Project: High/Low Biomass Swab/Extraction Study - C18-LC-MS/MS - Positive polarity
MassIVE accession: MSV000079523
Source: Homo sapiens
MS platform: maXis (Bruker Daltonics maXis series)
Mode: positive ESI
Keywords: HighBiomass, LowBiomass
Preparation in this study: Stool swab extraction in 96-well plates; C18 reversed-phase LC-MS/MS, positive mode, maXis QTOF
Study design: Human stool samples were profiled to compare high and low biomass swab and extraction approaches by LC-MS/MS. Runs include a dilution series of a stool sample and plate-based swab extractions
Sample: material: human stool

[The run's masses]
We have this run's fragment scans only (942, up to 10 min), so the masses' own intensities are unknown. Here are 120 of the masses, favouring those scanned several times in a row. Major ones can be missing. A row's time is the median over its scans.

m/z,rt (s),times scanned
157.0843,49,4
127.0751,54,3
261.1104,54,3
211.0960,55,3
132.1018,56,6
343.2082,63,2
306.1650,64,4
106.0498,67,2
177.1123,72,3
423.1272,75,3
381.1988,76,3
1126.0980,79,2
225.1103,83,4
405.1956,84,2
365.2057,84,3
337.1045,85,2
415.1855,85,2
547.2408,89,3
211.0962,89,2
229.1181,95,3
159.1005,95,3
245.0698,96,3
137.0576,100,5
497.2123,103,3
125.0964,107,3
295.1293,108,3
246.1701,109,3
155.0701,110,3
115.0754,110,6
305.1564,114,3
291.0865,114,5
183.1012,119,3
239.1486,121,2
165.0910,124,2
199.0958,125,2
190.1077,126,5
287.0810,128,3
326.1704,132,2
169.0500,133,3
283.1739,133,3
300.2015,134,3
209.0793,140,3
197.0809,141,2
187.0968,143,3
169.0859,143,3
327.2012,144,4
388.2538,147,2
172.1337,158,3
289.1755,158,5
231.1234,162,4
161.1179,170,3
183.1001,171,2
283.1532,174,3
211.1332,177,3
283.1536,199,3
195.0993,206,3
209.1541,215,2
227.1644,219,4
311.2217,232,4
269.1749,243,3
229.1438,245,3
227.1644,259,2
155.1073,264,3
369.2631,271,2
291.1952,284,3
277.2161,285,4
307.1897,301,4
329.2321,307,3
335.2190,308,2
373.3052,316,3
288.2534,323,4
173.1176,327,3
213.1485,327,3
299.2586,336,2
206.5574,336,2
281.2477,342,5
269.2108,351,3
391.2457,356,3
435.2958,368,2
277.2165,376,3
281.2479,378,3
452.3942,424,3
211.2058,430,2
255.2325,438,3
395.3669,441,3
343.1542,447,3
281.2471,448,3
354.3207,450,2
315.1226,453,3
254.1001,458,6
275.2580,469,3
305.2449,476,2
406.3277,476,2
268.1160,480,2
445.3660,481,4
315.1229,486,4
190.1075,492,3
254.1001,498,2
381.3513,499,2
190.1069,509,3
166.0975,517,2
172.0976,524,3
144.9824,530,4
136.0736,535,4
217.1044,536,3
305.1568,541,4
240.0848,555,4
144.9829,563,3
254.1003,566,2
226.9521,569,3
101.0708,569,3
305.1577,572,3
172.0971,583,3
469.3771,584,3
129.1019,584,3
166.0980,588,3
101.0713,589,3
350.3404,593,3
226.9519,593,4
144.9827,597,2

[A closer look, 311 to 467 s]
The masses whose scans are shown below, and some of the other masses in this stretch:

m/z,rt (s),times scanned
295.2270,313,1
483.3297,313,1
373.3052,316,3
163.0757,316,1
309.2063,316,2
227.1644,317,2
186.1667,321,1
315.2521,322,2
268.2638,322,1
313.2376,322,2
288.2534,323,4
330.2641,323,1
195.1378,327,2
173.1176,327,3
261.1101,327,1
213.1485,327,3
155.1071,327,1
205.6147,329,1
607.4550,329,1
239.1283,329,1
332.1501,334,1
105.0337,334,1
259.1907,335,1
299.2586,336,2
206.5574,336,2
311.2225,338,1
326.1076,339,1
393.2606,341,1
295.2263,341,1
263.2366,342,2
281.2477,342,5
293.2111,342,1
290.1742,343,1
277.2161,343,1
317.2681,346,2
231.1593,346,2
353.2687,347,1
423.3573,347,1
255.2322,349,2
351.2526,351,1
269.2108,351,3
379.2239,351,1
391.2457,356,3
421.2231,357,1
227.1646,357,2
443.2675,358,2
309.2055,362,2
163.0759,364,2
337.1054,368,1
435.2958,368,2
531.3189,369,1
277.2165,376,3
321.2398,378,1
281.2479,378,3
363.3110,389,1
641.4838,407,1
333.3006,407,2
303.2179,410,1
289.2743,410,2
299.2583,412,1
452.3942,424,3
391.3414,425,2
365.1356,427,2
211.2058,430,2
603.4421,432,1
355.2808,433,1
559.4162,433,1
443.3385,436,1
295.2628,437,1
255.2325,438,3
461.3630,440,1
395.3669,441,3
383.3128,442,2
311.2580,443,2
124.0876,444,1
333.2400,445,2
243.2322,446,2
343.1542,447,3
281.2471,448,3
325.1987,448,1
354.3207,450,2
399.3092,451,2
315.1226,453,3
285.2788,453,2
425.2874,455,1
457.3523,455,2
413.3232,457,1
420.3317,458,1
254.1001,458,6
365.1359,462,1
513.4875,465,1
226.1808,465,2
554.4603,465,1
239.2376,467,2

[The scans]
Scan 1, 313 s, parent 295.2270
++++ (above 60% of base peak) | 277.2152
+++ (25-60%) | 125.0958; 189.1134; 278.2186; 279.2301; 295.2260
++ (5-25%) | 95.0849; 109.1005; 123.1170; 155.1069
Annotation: The ion is C18H31O3+.

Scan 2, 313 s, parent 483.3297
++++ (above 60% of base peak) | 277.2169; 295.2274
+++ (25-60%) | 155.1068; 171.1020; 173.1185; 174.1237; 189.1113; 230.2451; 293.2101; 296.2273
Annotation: Not annotated.

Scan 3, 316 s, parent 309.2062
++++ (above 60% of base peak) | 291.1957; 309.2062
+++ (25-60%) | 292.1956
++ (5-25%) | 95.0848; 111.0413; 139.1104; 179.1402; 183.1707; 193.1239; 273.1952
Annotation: The ion is C18H29O4+.

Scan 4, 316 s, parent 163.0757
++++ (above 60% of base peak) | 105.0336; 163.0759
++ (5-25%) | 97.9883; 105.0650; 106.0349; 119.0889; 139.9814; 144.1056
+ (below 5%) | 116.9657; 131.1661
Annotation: C10H11O2+; most likely C10H10O2 as [M+H]+. No structure assigned.
Possible structures for C10H10O2 [M+H]+ (probability): 41% Benzoylacetone, CC(=O)CC(=O)c1ccccc1; 11% Allyl benzoate, C=CCOC(=O)c1ccccc1; 10% 1-(7-methoxycyclohepta-1,3,4,6-tetraen-1-yl)ethanone, COC1=CC=C=CC=C1C(C)=O; 38% not listed

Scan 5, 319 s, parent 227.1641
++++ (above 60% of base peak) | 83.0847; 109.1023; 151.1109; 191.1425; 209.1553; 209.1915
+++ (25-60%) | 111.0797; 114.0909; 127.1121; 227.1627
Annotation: The ion is C13H23O3+.

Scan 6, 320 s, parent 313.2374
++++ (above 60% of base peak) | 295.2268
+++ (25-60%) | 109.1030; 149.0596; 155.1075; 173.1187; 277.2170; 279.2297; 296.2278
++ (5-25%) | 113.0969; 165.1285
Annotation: The ion is C18H33O4+.

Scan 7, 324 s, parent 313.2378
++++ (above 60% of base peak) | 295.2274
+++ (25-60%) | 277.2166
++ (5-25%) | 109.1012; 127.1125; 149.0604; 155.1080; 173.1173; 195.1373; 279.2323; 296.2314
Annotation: Assigned ions: 295.2274 C18H31O3+, 277.2166 C18H29O2+, 149.0604 C9H9O2+. The ion is C18H33O4+.

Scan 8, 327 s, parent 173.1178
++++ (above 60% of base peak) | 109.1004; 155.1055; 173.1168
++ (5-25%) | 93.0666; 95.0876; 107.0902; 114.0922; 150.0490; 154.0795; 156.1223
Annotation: Assigned ions: 155.1055 C9H15O2+, 109.1004 C8H13+. C9H17O3+; most likely C9H16O3 as [M+H]+. No structure assigned.

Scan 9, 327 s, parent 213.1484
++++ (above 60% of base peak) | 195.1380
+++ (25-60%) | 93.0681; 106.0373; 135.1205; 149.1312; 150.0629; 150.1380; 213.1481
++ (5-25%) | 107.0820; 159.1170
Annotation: Precursor loses H2O to 195.1380, 3 H2O to 159.1170, CH2O2 + H2O to 149.1312. The ion is C12H21O3+. Much of the strong signal is not assigned to this ion.

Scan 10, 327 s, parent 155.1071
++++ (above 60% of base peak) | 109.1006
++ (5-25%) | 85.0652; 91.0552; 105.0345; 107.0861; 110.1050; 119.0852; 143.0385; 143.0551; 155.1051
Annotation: Appears at about the same time as scan 8, and together they fit one molecule, C9H16O3, as [M+H]+ there and [M+H-H2O]+ here. The ion is then C9H15O2+.

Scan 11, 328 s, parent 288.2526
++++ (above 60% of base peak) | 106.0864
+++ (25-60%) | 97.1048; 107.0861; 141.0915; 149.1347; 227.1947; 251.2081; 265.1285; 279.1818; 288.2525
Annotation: The ion is C16H34NO3+. A better scan would help confirm this. Much of the strong signal is not assigned to this ion.

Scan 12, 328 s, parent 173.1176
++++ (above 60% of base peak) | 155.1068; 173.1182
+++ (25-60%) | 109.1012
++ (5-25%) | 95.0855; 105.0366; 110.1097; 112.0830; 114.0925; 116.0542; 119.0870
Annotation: Precursor loses H2O to 155.1068, CH2O2 + H2O to 109.1012. Fragments: 155.1068 C9H15O2+, 119.0870 C9H11+, 109.1012 C8H13+, 95.0855 C7H11+. C9H17O3+; most likely C9H16O3 as [M+H]+. No structure assigned.

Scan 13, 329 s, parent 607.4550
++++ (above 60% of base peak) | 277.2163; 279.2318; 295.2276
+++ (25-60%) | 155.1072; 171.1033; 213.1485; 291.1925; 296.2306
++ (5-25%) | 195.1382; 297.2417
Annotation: No confident match or formula.

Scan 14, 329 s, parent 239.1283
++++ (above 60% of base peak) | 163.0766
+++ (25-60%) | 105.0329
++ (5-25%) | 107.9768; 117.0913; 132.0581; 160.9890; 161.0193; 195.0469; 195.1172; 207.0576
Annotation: Fragment formulas: 163.0766 C10H11O2+, 117.0913 C6H13O2+, 105.0329 C7H5O+. C13H19O4+; most likely C13H18O4 as [M+H]+. No structure assigned.
Possible structures for C13H18O4 [M+H]+ (probability): 38% 1-(2-hydroxypropoxy)propan-2-yl benzoate, CC(O)COCC(C)OC(=O)c1ccccc1; 8% 1-(1-hydroxypropan-2-yloxy)propan-2-yl benzoate, CC(CO)OCC(C)OC(=O)c1ccccc1; 54% not listed

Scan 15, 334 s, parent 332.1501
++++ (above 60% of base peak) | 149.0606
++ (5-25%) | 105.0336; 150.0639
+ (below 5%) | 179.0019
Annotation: Tentatively Diethylene glycol dibenzoate, O=C(OCCOCCOC(=O)c1ccccc1)c1ccccc1 (C18H18O5, [M+NH4]+). Likely class: Benzene and substituted derivatives.
Possible structures for C18H18O5 [M+NH4]+ (probability): 63% Diethylene glycol dibenzoate, O=C(OCCOCCOC(=O)c1ccccc1)c1ccccc1; 37% not listed

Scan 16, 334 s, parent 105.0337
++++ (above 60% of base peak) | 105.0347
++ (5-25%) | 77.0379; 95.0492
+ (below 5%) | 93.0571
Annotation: Precursor loses CO to 77.0379. C7H5O+; most likely C7H4O as [M+H]+. No structure assigned.

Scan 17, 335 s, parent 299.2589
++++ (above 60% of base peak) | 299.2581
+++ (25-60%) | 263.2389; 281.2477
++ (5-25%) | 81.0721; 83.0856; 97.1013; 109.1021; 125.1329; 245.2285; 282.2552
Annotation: The ion is C18H35O3+.

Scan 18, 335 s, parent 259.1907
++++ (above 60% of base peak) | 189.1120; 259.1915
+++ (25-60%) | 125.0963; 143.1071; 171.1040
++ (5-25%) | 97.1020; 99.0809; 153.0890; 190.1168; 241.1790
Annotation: Precursor loses H2O to 241.1790. Tentative composition C14H27O4+.
Possible structures for C14H26O4 [M+H]+ (probability): 14% 9-oxo-9-pentoxynonanoic acid, CCCCCOC(=O)CCCCCCCC(=O)O; 5% 9-oxo-9-pentan-2-yloxynonanoic acid, CCCC(C)OC(=O)CCCCCCCC(=O)O; 4% 9-oxo-9-pentan-3-yloxynonanoic acid, CCC(CC)OC(=O)CCCCCCCC(=O)O; 77% not listed

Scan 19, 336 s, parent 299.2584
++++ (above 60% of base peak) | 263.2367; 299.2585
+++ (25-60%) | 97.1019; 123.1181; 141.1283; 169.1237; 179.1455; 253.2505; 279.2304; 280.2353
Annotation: Precursor loses 2 H2O to 263.2367. Peaks explained: 263.2367 C18H31O+, 141.1283 C9H17O+, 123.1181 C9H15+. The ion is C18H35O3+.

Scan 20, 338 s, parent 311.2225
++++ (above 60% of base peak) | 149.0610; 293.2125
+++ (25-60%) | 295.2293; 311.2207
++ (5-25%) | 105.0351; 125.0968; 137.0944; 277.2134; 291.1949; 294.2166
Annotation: Precursor loses H2O to 293.2125. Fragment formulas: 293.2125 C18H29O3+, 149.0610 C9H9O2+, 125.0968 C8H13O+. The ion is C18H31O4+.

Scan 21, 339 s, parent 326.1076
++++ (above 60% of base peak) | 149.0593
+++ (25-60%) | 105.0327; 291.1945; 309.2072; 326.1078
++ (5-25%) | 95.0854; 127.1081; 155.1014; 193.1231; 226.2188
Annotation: No annotation.

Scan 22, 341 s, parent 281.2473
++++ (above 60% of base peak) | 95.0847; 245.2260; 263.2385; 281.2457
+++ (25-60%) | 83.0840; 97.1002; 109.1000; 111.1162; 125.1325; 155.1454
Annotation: Assigned product ions: 263.2385 C18H31O+, 245.2260 C18H29+, 97.1002 C7H13+, 95.0847 C7H11+. The ion is C18H33O2+. Likely class: Fatty Acyls.

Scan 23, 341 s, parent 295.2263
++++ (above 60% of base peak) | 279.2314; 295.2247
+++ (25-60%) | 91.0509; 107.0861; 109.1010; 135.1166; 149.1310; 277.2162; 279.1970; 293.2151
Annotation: Precursor loses H2O to 277.2162. Assigned ions: 277.2162 C18H29O2+, 135.1166 C10H15+, 109.1010 C8H13+. The ion is C18H31O3+.

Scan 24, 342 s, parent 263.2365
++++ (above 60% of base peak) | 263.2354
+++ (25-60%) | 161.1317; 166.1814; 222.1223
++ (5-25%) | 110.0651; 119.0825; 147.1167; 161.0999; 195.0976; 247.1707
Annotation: Tentative composition C18H31O+. A better scan would help confirm this. Much of the strong signal is not assigned to this ion.

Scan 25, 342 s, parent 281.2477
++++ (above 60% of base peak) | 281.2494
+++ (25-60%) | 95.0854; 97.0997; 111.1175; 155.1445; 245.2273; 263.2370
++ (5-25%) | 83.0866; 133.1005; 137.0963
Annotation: The ion is C18H33O2+.

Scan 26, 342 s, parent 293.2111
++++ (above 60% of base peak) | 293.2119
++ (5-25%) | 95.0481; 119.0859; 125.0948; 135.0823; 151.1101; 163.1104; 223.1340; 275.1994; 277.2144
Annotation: The ion is C18H29O3+.

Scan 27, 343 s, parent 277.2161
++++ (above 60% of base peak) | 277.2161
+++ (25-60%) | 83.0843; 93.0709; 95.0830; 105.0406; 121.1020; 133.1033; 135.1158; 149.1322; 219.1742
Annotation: Assigned product ions: 219.1742 C15H23O+, 135.1158 C10H15+, 121.1020 C9H13+, 83.0843 C6H11+. The ion is C18H29O2+. Much of the strong signal is not assigned to this ion.

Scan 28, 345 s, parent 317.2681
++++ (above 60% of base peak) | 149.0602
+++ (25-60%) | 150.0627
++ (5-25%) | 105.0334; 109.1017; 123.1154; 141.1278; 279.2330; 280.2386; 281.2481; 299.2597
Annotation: Precursor loses 2 H2O to 281.2481. Tentative composition C18H37O4+. A better scan would help confirm this.

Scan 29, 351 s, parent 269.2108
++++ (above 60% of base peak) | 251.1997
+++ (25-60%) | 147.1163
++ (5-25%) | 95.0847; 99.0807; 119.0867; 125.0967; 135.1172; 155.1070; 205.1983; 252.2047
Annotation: Fragment formulas: 251.1997 C16H27O2+, 147.1163 C11H15+, 125.0967 C8H13O+, 119.0867 C9H11+, 99.0807 C6H11O+, 95.0847 C7H11+. The ion is C16H29O3+.

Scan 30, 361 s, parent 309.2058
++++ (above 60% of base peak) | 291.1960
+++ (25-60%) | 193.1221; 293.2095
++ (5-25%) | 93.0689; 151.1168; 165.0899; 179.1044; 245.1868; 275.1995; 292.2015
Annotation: Tentative composition C18H29O4+.

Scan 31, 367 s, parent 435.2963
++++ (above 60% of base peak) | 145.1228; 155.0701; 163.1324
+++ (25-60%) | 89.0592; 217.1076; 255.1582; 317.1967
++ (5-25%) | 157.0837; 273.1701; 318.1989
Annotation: Peaks explained: 317.1967 C16H29O6+, 217.1076 C10H17O5+, 163.1324 C8H19O3+, 155.0701 C8H11O3+, 145.1228 C8H17O2+, 89.0592 C4H9O2+. Level 3: C22H42O8 | [M+H]+ | Bis[2-(2-butoxyethoxy)ethyl] hexandioate or isomer | CCCCOCCOCCOC(=O)CCCCC(=O)OCCOCCOCCCC

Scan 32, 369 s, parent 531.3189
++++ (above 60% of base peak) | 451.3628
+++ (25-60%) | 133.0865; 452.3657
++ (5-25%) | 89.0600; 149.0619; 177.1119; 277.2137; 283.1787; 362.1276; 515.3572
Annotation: Precursor loses SO3 to 451.3628. Assigned product ions: 451.3628 C24H51O7+, 133.0865 C6H13O3+. Tentative composition C24H51O10S+.
Possible structures for C24H50O10S [M+H]+ (probability): 45% CCCCCCCCCCCCOCCOCCOCCOCCOCCOCCOS(=O)(=O)O; 55% not listed

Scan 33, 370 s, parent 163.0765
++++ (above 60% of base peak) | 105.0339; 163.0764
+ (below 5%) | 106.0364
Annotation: The ion is C10H11O2+.
Possible structures (probability): 30% Allyl benzoate, C=CCOC(=O)c1ccccc1 as [M+H]+; 11% Benzoylacetone, CC(=O)CC(=O)c1ccccc1 as [M+H]+; 6% 3-hydroxypropyl benzoate, O=C(OCCCO)c1ccccc1 as [M+H-H2O]+; 53% not listed

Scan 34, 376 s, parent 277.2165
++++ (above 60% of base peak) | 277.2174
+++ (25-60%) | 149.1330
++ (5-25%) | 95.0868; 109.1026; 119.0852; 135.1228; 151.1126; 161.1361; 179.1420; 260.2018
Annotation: Peaks explained: 151.1126 C10H15O+, 149.1330 C11H17+, 109.1026 C8H13+. The ion is C18H29O2+.

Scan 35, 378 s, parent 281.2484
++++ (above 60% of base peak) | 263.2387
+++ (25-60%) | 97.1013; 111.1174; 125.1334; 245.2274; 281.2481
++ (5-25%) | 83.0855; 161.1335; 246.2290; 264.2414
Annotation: The ion is C18H33O2+. Likely class: Fatty Acyls.

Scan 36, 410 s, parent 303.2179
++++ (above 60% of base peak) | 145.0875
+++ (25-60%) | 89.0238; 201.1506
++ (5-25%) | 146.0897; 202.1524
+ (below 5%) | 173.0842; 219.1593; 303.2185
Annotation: C16H31O5+; most likely C16H30O5 as [M+H]+. No structure assigned. Likely class: Fatty Acyls.
Possible structures for C16H30O5 [M+H]+ (probability): 50% dibutyl 2-butoxybutanedioate, CCCCOC(=O)CC(OCCCC)C(=O)OCCCC; 15% bis(2-methylpropyl) 2-(2-methylpropoxy)butanedioate, CC(C)COC(=O)CC(OCC(C)C)C(=O)OCC(C)C; 35% not listed

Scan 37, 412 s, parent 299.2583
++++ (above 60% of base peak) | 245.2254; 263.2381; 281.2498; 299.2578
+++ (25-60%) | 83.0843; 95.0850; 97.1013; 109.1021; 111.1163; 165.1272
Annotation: Assigned product ions: 281.2498 C18H33O2+, 263.2381 C18H31O+, 245.2254 C18H29+, 111.1163 C8H15+, 109.1021 C8H13+, 95.0850 C7H11+. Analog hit: FA 18:2 | [M+H]+ | delta +18.0106 | +H2O. Ion formula C18H35O3+. Treat the relationship as a lead only.

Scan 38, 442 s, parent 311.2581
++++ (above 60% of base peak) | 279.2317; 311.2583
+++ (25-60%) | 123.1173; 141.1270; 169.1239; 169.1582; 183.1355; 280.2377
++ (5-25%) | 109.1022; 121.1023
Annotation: The ion is C19H35O3+.

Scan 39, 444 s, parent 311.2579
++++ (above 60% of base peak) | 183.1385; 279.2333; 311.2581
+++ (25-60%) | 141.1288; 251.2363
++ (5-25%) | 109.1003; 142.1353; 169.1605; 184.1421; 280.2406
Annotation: Assigned product ions: 279.2333 C18H31O2+, 183.1385 C11H19O2+. The ion is C19H35O3+.

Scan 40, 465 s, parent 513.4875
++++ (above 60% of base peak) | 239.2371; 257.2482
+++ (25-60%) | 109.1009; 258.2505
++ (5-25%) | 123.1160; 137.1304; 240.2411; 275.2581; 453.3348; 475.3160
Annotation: The ion is C32H65O4+.

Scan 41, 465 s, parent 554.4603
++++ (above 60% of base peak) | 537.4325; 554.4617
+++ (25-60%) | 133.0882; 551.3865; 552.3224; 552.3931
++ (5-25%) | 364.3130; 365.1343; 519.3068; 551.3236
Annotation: Precursor loses NH3 to 537.4325.

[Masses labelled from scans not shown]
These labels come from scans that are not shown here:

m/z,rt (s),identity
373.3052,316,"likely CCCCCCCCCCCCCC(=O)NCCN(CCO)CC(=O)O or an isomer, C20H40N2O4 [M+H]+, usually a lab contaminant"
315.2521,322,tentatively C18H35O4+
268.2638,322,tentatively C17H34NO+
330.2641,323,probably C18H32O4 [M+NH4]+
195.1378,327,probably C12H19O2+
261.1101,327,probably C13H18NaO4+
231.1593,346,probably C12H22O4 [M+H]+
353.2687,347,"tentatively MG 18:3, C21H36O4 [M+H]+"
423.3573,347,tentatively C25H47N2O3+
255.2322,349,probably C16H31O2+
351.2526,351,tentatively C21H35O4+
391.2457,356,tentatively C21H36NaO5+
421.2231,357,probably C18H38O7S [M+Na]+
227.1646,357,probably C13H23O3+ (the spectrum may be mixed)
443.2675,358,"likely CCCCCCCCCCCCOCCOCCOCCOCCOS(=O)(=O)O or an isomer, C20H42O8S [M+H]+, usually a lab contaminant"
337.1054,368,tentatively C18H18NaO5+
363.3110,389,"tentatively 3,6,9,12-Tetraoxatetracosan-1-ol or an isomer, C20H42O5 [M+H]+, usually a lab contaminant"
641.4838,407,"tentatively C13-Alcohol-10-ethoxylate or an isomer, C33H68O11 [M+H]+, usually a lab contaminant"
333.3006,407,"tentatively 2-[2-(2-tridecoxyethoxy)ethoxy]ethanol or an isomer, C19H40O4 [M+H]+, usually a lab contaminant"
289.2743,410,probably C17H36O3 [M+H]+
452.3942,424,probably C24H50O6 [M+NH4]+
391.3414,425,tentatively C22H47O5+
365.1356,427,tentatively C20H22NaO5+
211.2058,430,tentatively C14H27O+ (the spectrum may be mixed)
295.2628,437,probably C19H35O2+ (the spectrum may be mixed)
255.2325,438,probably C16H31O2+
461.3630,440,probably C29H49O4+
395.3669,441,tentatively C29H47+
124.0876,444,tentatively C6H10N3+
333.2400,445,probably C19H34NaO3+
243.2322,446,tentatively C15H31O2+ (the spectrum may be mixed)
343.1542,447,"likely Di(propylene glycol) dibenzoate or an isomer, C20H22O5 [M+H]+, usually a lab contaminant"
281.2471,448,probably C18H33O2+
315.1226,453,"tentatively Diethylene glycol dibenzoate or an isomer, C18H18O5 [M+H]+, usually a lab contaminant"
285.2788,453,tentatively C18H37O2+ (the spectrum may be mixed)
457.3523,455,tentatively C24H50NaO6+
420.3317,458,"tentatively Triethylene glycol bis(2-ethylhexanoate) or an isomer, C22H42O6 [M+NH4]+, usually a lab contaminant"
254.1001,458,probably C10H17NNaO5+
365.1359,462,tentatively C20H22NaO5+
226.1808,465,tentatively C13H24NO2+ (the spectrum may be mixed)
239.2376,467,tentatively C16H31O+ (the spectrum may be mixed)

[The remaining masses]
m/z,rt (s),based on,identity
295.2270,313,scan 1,C18H31O3+
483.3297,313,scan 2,no label
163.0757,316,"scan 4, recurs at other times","probably C10H10O2 [M+H]+ (perhaps background, or a peak's tail)"
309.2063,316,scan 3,C18H29O4+
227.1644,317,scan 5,C13H23O3+
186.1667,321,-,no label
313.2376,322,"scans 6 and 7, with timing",probably [M+H]+ of the molecule that gives 330.2641 (C18H32O4)
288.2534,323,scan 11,probably C16H34NO3+ (the spectrum may be mixed)
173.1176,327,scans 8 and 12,probably C9H16O3 [M+H]+
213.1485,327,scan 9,probably C12H21O3+ (the spectrum may be mixed)
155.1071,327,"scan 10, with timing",probably [M+H-H2O]+ of the molecule that gives 173.1176 (C9H16O3)
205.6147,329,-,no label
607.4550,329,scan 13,no label
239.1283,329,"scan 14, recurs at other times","probably C13H18O4 [M+H]+ (perhaps background, or a peak's tail)"
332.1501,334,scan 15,"tentatively Diethylene glycol dibenzoate, C18H18O5 [M+NH4]+, usually a lab contaminant"
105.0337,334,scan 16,probably C7H4O [M+H]+
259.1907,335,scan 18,tentatively C14H27O4+
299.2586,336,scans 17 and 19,C18H35O3+
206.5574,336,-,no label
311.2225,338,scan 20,probably C18H31O4+
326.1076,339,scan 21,no label
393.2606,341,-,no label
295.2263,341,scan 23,probably C18H31O3+
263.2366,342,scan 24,tentatively C18H31O+ (the spectrum may be mixed)
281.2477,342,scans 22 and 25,C18H33O2+
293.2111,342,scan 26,C18H29O3+
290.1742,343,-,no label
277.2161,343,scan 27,probably C18H29O2+ (the spectrum may be mixed)
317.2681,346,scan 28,tentatively C18H37O4+
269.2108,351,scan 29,C16H29O3+
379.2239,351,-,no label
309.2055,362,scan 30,tentatively C18H29O4+
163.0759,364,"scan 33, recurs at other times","C10H11O2+ (perhaps background, or a peak's tail)"
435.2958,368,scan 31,"tentatively Bis[2-(2-butoxyethoxy)ethyl] hexandioate or an isomer, C22H42O8 [M+H]+, usually a lab contaminant"
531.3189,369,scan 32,tentatively C24H51O10S+
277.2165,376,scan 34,C18H29O2+
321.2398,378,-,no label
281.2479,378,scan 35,C18H33O2+
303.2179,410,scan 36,probably C16H30O5 [M+H]+
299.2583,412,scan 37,C18H35O3+
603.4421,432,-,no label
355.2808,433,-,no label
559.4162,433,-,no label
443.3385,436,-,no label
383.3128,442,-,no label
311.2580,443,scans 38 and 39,C19H35O3+
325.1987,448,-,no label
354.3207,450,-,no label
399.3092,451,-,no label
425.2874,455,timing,"probably [M+Na]+ of the molecule that gives 420.3317 (tentatively Triethylene glycol bis(2-ethylhexanoate) or an isomer), usually a lab contaminant"
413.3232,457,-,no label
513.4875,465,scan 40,C32H65O4+
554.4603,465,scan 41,no label

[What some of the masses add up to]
- At 323 s, 2 masses probably come from one molecule, C18H32O4: 330.2641 [M+NH4]+ and 313.2376 [M+H]+.
- At 327 s, 2 masses probably come from one molecule, C9H16O3: 173.1176 [M+H]+ and 155.1071 [M+H-H2O]+.
- At 458 s, 2 masses probably come from one molecule, tentatively Triethylene glycol bis(2-ethylhexanoate) or an isomer (C22H42O6), usually a lab contaminant: 420.3317 [M+NH4]+ and 425.2874 [M+Na]+.